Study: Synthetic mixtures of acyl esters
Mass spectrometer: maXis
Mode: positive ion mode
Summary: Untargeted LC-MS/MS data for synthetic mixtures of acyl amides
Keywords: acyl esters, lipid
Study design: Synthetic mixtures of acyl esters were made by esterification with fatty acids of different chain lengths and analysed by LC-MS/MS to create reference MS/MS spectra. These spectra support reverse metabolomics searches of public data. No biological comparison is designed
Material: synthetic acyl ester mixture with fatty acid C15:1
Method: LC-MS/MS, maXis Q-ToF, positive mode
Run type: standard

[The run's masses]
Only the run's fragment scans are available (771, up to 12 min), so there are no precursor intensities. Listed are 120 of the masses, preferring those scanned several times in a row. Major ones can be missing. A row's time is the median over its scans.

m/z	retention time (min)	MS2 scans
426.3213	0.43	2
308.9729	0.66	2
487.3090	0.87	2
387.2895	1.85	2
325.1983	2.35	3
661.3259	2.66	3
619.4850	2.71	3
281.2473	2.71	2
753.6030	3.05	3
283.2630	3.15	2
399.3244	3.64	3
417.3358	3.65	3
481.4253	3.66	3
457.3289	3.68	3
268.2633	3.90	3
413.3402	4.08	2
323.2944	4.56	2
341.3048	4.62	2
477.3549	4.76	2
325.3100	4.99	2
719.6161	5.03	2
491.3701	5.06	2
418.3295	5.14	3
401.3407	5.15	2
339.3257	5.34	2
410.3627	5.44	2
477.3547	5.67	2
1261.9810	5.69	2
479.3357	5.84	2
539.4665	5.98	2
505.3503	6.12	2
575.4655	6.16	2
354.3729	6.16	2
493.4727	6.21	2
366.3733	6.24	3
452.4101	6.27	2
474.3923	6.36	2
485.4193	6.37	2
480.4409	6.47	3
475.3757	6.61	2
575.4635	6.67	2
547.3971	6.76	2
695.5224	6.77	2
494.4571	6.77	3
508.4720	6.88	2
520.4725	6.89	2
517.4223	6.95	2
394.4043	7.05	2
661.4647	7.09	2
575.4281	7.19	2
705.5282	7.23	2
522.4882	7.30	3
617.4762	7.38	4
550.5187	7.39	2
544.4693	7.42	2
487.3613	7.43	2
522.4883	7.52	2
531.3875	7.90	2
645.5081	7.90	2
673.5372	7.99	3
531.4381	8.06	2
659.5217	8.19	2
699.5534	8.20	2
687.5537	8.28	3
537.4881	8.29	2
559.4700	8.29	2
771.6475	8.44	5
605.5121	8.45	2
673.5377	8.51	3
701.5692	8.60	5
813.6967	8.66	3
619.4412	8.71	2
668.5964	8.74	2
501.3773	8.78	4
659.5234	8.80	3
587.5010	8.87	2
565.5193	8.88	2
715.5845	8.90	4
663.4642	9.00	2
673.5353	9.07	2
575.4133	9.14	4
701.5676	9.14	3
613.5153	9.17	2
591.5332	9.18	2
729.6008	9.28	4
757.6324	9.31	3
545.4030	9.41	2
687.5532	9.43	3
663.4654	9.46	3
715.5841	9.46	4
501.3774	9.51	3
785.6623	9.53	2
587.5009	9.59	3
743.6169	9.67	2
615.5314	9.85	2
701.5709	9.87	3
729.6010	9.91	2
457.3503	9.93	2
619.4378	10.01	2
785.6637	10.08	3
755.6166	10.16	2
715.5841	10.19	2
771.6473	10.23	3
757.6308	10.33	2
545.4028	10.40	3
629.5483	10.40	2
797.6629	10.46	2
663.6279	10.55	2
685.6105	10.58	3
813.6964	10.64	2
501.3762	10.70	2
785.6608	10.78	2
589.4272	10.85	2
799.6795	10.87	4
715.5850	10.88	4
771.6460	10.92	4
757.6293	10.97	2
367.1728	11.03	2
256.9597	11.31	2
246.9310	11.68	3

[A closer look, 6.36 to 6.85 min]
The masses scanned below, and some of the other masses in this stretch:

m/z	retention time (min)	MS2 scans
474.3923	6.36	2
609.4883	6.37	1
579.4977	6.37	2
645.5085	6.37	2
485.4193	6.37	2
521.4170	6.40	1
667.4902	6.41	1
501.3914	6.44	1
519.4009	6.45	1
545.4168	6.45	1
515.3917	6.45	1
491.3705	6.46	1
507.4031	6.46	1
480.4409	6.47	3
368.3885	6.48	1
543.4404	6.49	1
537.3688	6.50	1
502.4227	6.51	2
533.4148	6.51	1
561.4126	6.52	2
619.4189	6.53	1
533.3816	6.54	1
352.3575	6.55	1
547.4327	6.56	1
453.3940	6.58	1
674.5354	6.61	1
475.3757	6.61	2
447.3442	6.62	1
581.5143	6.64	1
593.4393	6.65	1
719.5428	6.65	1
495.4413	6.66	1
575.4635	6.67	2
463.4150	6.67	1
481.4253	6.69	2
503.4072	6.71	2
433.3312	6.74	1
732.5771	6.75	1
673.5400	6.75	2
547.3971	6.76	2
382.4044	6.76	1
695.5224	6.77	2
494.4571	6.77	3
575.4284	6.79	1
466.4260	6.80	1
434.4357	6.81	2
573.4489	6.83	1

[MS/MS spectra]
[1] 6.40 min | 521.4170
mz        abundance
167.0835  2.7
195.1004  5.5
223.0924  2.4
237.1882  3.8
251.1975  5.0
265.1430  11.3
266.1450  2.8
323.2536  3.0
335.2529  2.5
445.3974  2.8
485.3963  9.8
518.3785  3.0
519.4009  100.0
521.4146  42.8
Best ion formula, uncertain: C30H58NaO5+.

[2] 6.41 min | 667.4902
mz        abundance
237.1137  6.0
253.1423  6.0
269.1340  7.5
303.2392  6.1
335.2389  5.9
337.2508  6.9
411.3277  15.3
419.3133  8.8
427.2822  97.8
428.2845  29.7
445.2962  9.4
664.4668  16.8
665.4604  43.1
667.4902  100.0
Best ion formula, uncertain: C40H68NaO6+. This scan alone may not settle the call.

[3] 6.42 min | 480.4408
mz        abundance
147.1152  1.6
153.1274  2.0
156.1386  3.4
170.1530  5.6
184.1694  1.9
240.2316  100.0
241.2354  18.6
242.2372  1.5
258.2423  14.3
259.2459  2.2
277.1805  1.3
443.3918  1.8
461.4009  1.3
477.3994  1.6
Best ion formula, uncertain: C30H58NO3+.
Peak assignments:
  258.2423 = C15H32NO2+
  240.2316 = C15H30NO+
  170.1530 = C10H20NO+

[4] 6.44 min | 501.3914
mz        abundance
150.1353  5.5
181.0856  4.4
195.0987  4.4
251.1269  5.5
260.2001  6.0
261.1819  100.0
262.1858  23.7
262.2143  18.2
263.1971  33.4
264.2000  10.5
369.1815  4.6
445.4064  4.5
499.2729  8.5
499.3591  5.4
[M+Na]+ of C30H54O4; a weak lead is 3-hydroxy lauric acid-C18:2, CCCCCC=CCC=CCCCCCCCC(=O)OC(CCCCCCCCC)CC(=O)O or something close to it. This ion alone may not settle the call.
Peak assignments:
  263.1971 = C15H28NaO2+
  261.1819 = C15H26NaO2+
  195.0987 = C9H16NaO3+
  181.0856 = C10H13O3+

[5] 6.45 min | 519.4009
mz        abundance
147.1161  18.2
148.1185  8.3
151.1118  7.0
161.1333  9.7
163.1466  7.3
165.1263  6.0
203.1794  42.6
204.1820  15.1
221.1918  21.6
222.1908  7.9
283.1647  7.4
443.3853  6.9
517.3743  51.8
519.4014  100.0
By mass alone: 165.1263 C11H17O+, 147.1161 C11H15+.

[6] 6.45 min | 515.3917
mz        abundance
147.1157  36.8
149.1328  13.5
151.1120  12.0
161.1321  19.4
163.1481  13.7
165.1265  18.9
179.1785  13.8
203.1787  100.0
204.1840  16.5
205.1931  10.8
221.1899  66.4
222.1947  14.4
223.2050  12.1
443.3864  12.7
By mass alone: 165.1265 C11H17O+, 161.1321 C12H17+.

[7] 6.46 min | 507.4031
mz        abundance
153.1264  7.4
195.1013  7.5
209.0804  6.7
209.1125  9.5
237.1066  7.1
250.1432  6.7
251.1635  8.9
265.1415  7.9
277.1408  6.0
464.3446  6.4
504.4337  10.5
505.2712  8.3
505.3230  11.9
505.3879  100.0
By mass alone: 153.1264 C10H17O+. Formula candidates: C31H55O5+, score 0.26.

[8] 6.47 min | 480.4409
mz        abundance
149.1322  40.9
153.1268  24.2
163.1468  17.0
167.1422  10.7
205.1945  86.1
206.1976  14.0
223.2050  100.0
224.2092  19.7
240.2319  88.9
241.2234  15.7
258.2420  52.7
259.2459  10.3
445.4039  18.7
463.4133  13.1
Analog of *OCCCCCCCCCCCCCCC(=O)O with * = one 15:1 acyl chain; mass difference -0.9840, +HN -O. That gives C30H57NO3 ([M+H]+). The link is tentative.
Peak assignments:
  463.4133 = C30H55O3+ (loss of NH3)
  240.2319 = C15H30NO+
  223.2050 = C15H27O+
  205.1945 = C15H25+
  167.1422 = C11H19O+
  163.1468 = C12H19+
  153.1268 = C10H17O+
  149.1322 = C11H17+

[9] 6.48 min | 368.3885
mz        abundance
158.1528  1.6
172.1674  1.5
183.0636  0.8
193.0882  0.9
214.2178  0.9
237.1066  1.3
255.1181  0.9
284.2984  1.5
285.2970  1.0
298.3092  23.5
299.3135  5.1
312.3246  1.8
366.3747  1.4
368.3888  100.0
C24H50NO+; most likely C24H49NO as [M+H]+. No structure assigned. This scan alone may not settle the call.
Peak assignments:
  368.3888 = C24H50NO+ (precursor)
  312.3246 = C20H42NO+ (loss of C4H8)
  298.3092 = C19H40NO+ (loss of C5H10)
  158.1528 = C9H20NO+

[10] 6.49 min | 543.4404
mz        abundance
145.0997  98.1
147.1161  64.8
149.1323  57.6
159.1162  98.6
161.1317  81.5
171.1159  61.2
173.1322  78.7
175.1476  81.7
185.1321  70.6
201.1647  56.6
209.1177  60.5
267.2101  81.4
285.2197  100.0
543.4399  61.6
Lipid *OCCCCCCCCCCCCCCC(=O)O with * = one 20:5 acyl chain (C35H58O4, [M+H]+), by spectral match.
Peak assignments:
  543.4399 = C35H59O4+ (precursor)
  285.2197 = C20H29O+
  267.2101 = C20H27+
  185.1321 = C14H17+
  175.1476 = C13H19+
  173.1322 = C13H17+
  171.1159 = C13H15+
  161.1317 = C12H17+
  159.1162 = C12H15+
  149.1323 = C11H17+
  147.1161 = C11H15+
  145.0997 = C11H13+

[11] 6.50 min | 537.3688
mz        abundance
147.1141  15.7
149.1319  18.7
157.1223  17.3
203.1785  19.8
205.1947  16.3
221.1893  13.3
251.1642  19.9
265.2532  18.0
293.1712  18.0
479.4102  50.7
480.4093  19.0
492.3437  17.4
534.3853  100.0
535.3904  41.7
By mass alone: 149.1319 C11H17+.

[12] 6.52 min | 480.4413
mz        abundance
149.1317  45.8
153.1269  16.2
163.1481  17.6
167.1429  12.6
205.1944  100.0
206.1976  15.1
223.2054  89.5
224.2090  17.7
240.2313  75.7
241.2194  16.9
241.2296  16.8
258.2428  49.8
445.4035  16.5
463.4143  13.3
Best ion formula, uncertain: C30H58NO3+.
Peak assignments:
  463.4143 = C30H55O3+ (loss of NH3)
  445.4035 = C30H53O2+ (loss of H2O + NH3)
  240.2313 = C15H30NO+
  223.2054 = C15H27O+
  205.1944 = C15H25+
  167.1429 = C11H19O+
  163.1481 = C12H19+
  153.1269 = C10H17O+
  149.1317 = C11H17+

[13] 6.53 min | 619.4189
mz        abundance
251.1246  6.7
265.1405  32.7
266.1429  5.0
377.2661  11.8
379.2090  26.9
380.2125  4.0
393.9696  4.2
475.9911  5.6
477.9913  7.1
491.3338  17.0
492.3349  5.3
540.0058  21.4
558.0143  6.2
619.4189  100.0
Best ion formula, uncertain: C34H60NaO8+.
Structure candidates for C34H60O8 [M+Na]+, most likely first:
  CCC(C(=O)C(C)C(O)C(C)C1OC(CC(=O)OC)C(C)CC1C)C1OC(CC)(C2CCC(O)(CC)C(C)O2)CC1C 0.16
  other 0.84
Peak assignments:
  619.4189 = C34H60NaO8+ (precursor)
  379.2090 = C21H31O6+
  377.2661 = C23H37O4+
  265.1405 = C13H22NaO4+
  251.1246 = C12H20NaO4+

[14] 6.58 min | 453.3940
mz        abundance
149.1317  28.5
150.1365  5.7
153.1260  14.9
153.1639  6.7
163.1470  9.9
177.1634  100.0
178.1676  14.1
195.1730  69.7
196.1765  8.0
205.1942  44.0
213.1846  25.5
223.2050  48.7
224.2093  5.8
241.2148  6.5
[M+H]+ of *OC(CCCCCCCCCC)CC(=O)O with * = one 15:1 acyl chain, C28H52O4; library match, given at the level the spectrum supports.
Peak assignments:
  241.2148 = C15H29O2+
  223.2050 = C15H27O+
  213.1846 = C13H25O2+
  205.1942 = C15H25+
  195.1730 = C13H23O+
  177.1634 = C13H21+
  163.1470 = C12H19+
  153.1639 = C11H21+
  153.1260 = C10H17O+
  149.1317 = C11H17+

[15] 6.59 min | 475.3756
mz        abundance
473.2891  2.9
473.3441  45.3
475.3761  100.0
Comes out with scan 14, and together they fit one molecule, C28H52O4, as [M+H]+ there and [M+Na]+ here. So this ion is probably C28H52NaO4+.

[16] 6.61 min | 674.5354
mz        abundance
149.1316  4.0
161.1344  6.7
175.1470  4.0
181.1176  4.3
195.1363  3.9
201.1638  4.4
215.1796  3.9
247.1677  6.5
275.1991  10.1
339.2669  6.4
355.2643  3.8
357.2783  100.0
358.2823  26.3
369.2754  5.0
Best ion formula, uncertain: C41H72NO6+.
Peak assignments:
  357.2783 = C24H37O2+
  339.2669 = C24H35O+
  275.1991 = C18H27O2+
  247.1677 = C16H23O2+
  201.1638 = C15H21+
  175.1470 = C13H19+
  149.1316 = C11H17+

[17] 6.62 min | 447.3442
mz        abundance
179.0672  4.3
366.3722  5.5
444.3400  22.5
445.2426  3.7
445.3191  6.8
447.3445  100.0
Best ion formula, uncertain: C26H48NaO4+.

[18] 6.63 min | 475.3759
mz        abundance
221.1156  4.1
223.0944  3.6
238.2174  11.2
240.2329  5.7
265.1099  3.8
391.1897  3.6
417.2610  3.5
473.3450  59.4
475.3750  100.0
Appears at about the same time as scan 14, and the two masses fit one molecule, C28H52O4, as [M+H]+ there and [M+Na]+ here. So this ion is probably C28H52NaO4+.

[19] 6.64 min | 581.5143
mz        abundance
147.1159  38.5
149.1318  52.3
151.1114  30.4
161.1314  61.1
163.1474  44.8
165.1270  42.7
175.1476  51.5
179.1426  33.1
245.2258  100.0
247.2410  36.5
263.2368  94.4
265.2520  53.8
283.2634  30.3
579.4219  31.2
[M+H]+ of C36H68O5; a weak lead is 12-(12-hydroxyoctadecanoyloxy)octadec-9-enoic acid, CCCCCCC(O)CCCCCCCCCCC(=O)OC(CC=CCCCCCCCC(=O)O)CCCCCC or something close to it.
Structure candidates for C36H68O5 [M+H]+, most likely first:
  12-(12-hydroxyoctadecanoyloxy)octadec-9-enoic acid, CCCCCCC(O)CCCCCCCCCCC(=O)OC(CC=CCCCCCCCC(=O)O)CCCCCC 0.37
  10-[(E)-17-carboxyheptadec-6-en-9-yl]oxyoctadecanoic acid, CCCCCC=CCC(CCCCCCCCC(=O)O)OC(CCCCCCCC)CCCCCCCCC(=O)O 0.07
  other 0.56
Peak assignments:
  265.2520 = C18H33O+
  263.2368 = C18H31O+
  247.2410 = C18H31+
  245.2258 = C18H29+
  179.1426 = C12H19O+
  175.1476 = C13H19+
  165.1270 = C11H17O+
  163.1474 = C12H19+
  161.1314 = C12H17+
  151.1114 = C10H15O+
  149.1318 = C11H17+
  147.1159 = C11H15+

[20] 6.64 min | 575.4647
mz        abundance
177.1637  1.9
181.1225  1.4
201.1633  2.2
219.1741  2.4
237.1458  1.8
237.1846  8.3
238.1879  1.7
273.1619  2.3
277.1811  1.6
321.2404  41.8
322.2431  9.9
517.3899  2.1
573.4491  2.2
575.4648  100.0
Formula candidates: C34H64NaO5+, score 0.09.

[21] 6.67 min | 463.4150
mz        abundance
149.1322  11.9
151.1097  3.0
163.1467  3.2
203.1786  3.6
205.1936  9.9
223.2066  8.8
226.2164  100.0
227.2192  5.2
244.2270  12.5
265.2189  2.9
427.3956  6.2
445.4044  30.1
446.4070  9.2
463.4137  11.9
Composition C30H55O3+; not identified further. Some main peaks are unassigned, so the spectrum may be mixed.

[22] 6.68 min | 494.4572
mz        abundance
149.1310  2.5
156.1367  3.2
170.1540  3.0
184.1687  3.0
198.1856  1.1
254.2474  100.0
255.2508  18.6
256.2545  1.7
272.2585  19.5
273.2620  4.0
Best ion formula, uncertain: C31H60NO3+.
Peak assignments:
  254.2474 = C16H32NO+

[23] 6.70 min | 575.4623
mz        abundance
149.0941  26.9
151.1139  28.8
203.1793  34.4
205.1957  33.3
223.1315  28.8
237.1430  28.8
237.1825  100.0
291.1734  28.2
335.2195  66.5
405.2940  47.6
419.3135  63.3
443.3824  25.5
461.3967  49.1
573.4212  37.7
Not annotated.

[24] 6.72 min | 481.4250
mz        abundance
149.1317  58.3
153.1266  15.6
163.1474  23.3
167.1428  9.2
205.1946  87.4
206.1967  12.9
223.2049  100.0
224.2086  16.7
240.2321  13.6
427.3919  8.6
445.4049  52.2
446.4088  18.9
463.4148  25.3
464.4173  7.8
Composition C30H57O4+; not identified further.
Peak assignments:
  427.3919 = C30H51O+ (loss of 3 H2O)
  223.2049 = C15H27O+
  205.1946 = C15H25+
  167.1428 = C11H19O+
  163.1474 = C12H19+
  153.1266 = C10H17O+
  149.1317 = C11H17+

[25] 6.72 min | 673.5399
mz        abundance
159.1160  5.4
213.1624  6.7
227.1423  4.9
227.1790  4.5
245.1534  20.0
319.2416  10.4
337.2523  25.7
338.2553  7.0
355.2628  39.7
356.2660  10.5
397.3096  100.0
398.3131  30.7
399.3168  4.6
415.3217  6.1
Likely CCCCCCCCC=CCCCCCCCC(=O)OC1CCC2(C)C(C1)CC(O)C1C2CC(O)C2(C)C(C(C)CCC(=O)O)CCC12 or a close isomer (C42H72O6, [M+H]+). Class: Steroids and steroid derivatives.
Structure candidates for C42H72O6 [M+H]+, most likely first:
  CCCCCCCCC=CCCCCCCCC(=O)OC1CCC2(C)C(C1)CC(O)C1C2CC(O)C2(C)C(C(C)CCC(=O)O)CCC12 0.10
  CCCCC=CCCCCCCCCC(=O)OC1CCC2(C)C(C1)CC(O)C1C2CC(O)C2(C)C(C(C)CCC(=O)OC(C)C)CCC12 (in silico) 0.06
  other 0.84
Peak assignments:
  397.3096 = C27H41O2+
  355.2628 = C24H35O2+
  337.2523 = C24H33O+
  319.2416 = C24H31+
  245.1534 = C16H21O2+
  227.1790 = C17H23+
  227.1423 = C16H19O+
  213.1624 = C16H21+
  159.1160 = C12H15+

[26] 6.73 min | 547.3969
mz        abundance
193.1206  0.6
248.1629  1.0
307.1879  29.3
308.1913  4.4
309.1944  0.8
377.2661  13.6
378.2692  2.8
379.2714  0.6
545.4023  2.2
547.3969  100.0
Best ion formula, uncertain: C31H56NaO6+.

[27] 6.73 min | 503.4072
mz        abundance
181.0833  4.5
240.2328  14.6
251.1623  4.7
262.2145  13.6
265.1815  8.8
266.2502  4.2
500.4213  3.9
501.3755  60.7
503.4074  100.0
Composition C30H56NaO4+; not identified further. This ion alone may not settle the call.

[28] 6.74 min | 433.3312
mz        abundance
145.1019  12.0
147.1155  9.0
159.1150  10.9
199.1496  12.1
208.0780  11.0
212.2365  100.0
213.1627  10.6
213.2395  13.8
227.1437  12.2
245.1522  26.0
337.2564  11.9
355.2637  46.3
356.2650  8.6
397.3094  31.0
Best ion formula, uncertain: C27H45O4+. This spectrum alone may not be enough to confirm it.

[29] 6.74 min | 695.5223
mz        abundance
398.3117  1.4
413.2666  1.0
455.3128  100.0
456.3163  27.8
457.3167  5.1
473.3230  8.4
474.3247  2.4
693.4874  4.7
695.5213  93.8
Elutes with scan 25, and together they fit one molecule, C42H72O6, as [M+H]+ there and [M+Na]+ here. Likely CCCCCCCCC=CCCCCCCCC(=O)OC1CCC2(C)C(C1)CC(O)C1C2CC(O)C2(C)C(C(C)CCC(=O)O)CCC12 or a close isomer (C42H72O6, [M+Na]+). Class: Steroids and steroid derivatives. This ion alone may not settle the call.

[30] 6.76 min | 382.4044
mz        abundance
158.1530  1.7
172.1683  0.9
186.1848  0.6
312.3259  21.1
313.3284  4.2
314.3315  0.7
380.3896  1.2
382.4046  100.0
Likely amylamine-C20:0, CCCCCCCCCCCCCCCCCCCC(=O)NCCCCC or a close isomer (C25H51NO, [M+H]+).
Structure candidates for C25H51NO [M+H]+, most likely first:
  amylamine-C20:0, CCCCCCCCCCCCCCCCCCCC(=O)NCCCCC 0.23
  CCCCCCCCCCCCCCCCCCCC(=O)NCC(C)CC (in silico) 0.05
  CCCCCCCCCCCCCCCCCCCC(=O)NCCC(C)C (in silico) 0.03
  other 0.69
Peak assignments:
  382.4046 = C25H52NO+ (precursor)
  312.3259 = C20H42NO+ (loss of C5H10)
  172.1683 = C10H22NO+
  158.1530 = C9H20NO+

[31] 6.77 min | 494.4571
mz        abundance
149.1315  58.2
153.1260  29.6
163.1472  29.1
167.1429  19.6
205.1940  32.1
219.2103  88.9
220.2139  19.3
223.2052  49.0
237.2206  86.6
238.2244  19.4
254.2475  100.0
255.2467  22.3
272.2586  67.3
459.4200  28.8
Best ion formula, uncertain: C31H60NO3+.
Peak assignments:
  254.2475 = C16H32NO+
  237.2206 = C16H29O+
  223.2052 = C15H27O+
  219.2103 = C16H27+
  205.1940 = C15H25+
  167.1429 = C11H19O+
  163.1472 = C12H19+
  153.1260 = C10H17O+
  149.1315 = C11H17+

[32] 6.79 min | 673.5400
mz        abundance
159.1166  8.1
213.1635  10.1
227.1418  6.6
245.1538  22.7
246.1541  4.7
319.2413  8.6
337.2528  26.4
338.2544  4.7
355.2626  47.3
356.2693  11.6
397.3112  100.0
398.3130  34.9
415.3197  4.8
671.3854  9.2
Composition C42H73O6+; not identified further.

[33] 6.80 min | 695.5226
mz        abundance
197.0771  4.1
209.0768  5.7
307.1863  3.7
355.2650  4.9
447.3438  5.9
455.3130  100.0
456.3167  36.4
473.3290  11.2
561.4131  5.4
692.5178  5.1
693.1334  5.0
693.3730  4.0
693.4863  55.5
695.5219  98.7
Elutes with scan 25, and the two masses fit one molecule, C42H72O6, as [M+H]+ there and [M+Na]+ here. That would make the ion C42H72NaO6+.

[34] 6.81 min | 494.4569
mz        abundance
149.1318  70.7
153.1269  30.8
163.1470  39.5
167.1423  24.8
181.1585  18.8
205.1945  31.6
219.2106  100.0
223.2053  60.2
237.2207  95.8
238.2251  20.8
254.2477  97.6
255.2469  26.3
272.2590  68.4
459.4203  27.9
Best ion formula, uncertain: C31H60NO3+.
Peak assignments:
  254.2477 = C16H32NO+
  237.2207 = C16H29O+
  223.2053 = C15H27O+
  219.2106 = C16H27+
  205.1945 = C15H25+
  181.1585 = C12H21O+
  167.1423 = C11H19O+
  163.1470 = C12H19+
  153.1269 = C10H17O+
  149.1318 = C11H17+

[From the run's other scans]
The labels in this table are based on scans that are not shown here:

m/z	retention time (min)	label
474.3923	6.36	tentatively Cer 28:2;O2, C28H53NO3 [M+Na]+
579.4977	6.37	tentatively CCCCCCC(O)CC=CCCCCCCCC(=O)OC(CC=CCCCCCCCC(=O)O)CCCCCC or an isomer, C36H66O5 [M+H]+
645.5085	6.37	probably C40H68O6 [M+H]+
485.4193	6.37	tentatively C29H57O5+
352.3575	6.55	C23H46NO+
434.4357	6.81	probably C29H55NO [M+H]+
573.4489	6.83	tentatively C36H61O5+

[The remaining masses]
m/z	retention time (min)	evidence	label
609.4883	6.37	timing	probably [M+H-2H2O]+ of the molecule that gives 645.5085 (C40H68O6)
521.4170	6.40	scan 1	tentatively C30H58NaO5+
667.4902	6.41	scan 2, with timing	probably [M+Na]+ of the molecule that gives 645.5085 (C40H68O6)
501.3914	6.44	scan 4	tentatively 3-hydroxy lauric acid-C18:2 or an isomer, C30H54O4 [M+Na]+
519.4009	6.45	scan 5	not assigned
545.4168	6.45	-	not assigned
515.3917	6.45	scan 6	not assigned
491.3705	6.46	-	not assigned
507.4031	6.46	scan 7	not assigned
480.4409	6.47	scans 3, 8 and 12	probably C30H57NO3 [M+H]+
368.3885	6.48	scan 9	probably C24H49NO [M+H]+
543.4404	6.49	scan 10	probably C35H58O4 [M+H]+
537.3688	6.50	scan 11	not assigned
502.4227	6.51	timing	probably [M+Na]+ of the molecule that gives 480.4409 (C30H57NO3)
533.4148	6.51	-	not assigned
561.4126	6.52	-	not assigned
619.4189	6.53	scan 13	tentatively C34H60NaO8+
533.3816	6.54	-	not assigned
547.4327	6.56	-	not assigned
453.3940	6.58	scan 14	probably C28H52O4 [M+H]+
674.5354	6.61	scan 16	tentatively C41H72NO6+
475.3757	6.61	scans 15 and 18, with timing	probably [M+Na]+ of the molecule that gives 453.3940 (C28H52O4)
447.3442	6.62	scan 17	tentatively C26H48NaO4+
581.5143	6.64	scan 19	tentatively 12-(12-hydroxyoctadecanoyloxy)octadec-9-enoic acid or an isomer, C36H68O5 [M+H]+
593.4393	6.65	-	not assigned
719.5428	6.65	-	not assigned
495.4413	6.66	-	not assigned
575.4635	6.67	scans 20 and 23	not assigned
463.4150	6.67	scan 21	probably C30H55O3+ (the spectrum may be mixed)
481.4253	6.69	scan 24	C30H57O4+
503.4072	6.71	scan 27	probably C30H56NaO4+
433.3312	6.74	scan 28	tentatively C27H45O4+
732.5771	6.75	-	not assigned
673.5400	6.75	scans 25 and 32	likely CCCCCCCCC=CCCCCCCCC(=O)OC1CCC2(C)C(C1)CC(O)C1C2CC(O)C2(C)C(C(C)CCC(=O)O)CCC12 or an isomer, C42H72O6 [M+H]+
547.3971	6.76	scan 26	tentatively C31H56NaO6+
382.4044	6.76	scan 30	likely amylamine-C20:0 or an isomer, C25H51NO [M+H]+
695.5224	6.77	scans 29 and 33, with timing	probably [M+Na]+ of the molecule that gives 673.5400 (C42H72O6)
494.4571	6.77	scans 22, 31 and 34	tentatively C31H60NO3+
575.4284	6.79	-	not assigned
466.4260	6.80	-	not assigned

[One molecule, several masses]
- At 6.37 min, 3 masses probably come from one molecule, C40H68O6: 645.5085 [M+H]+, 667.4902 [M+Na]+ and 609.4883 [M+H-2H2O]+.
- At 6.47 min, 2 masses probably come from one molecule, C30H57NO3: 480.4409 [M+H]+ and 502.4227 [M+Na]+.
- At 6.58 min, 2 masses probably come from one molecule, C28H52O4: 453.3940 [M+H]+ and 475.3757 [M+Na]+.
- At 6.75 min, 2 masses probably come from one molecule, likely CCCCCCCCC=CCCCCCCCC(=O)OC1CCC2(C)C(C1)CC(O)C1C2CC(O)C2(C)C(C(C)CCC(=O)O)CCC12 or an isomer (C42H72O6): 673.5400 [M+H]+ and 695.5224 [M+Na]+.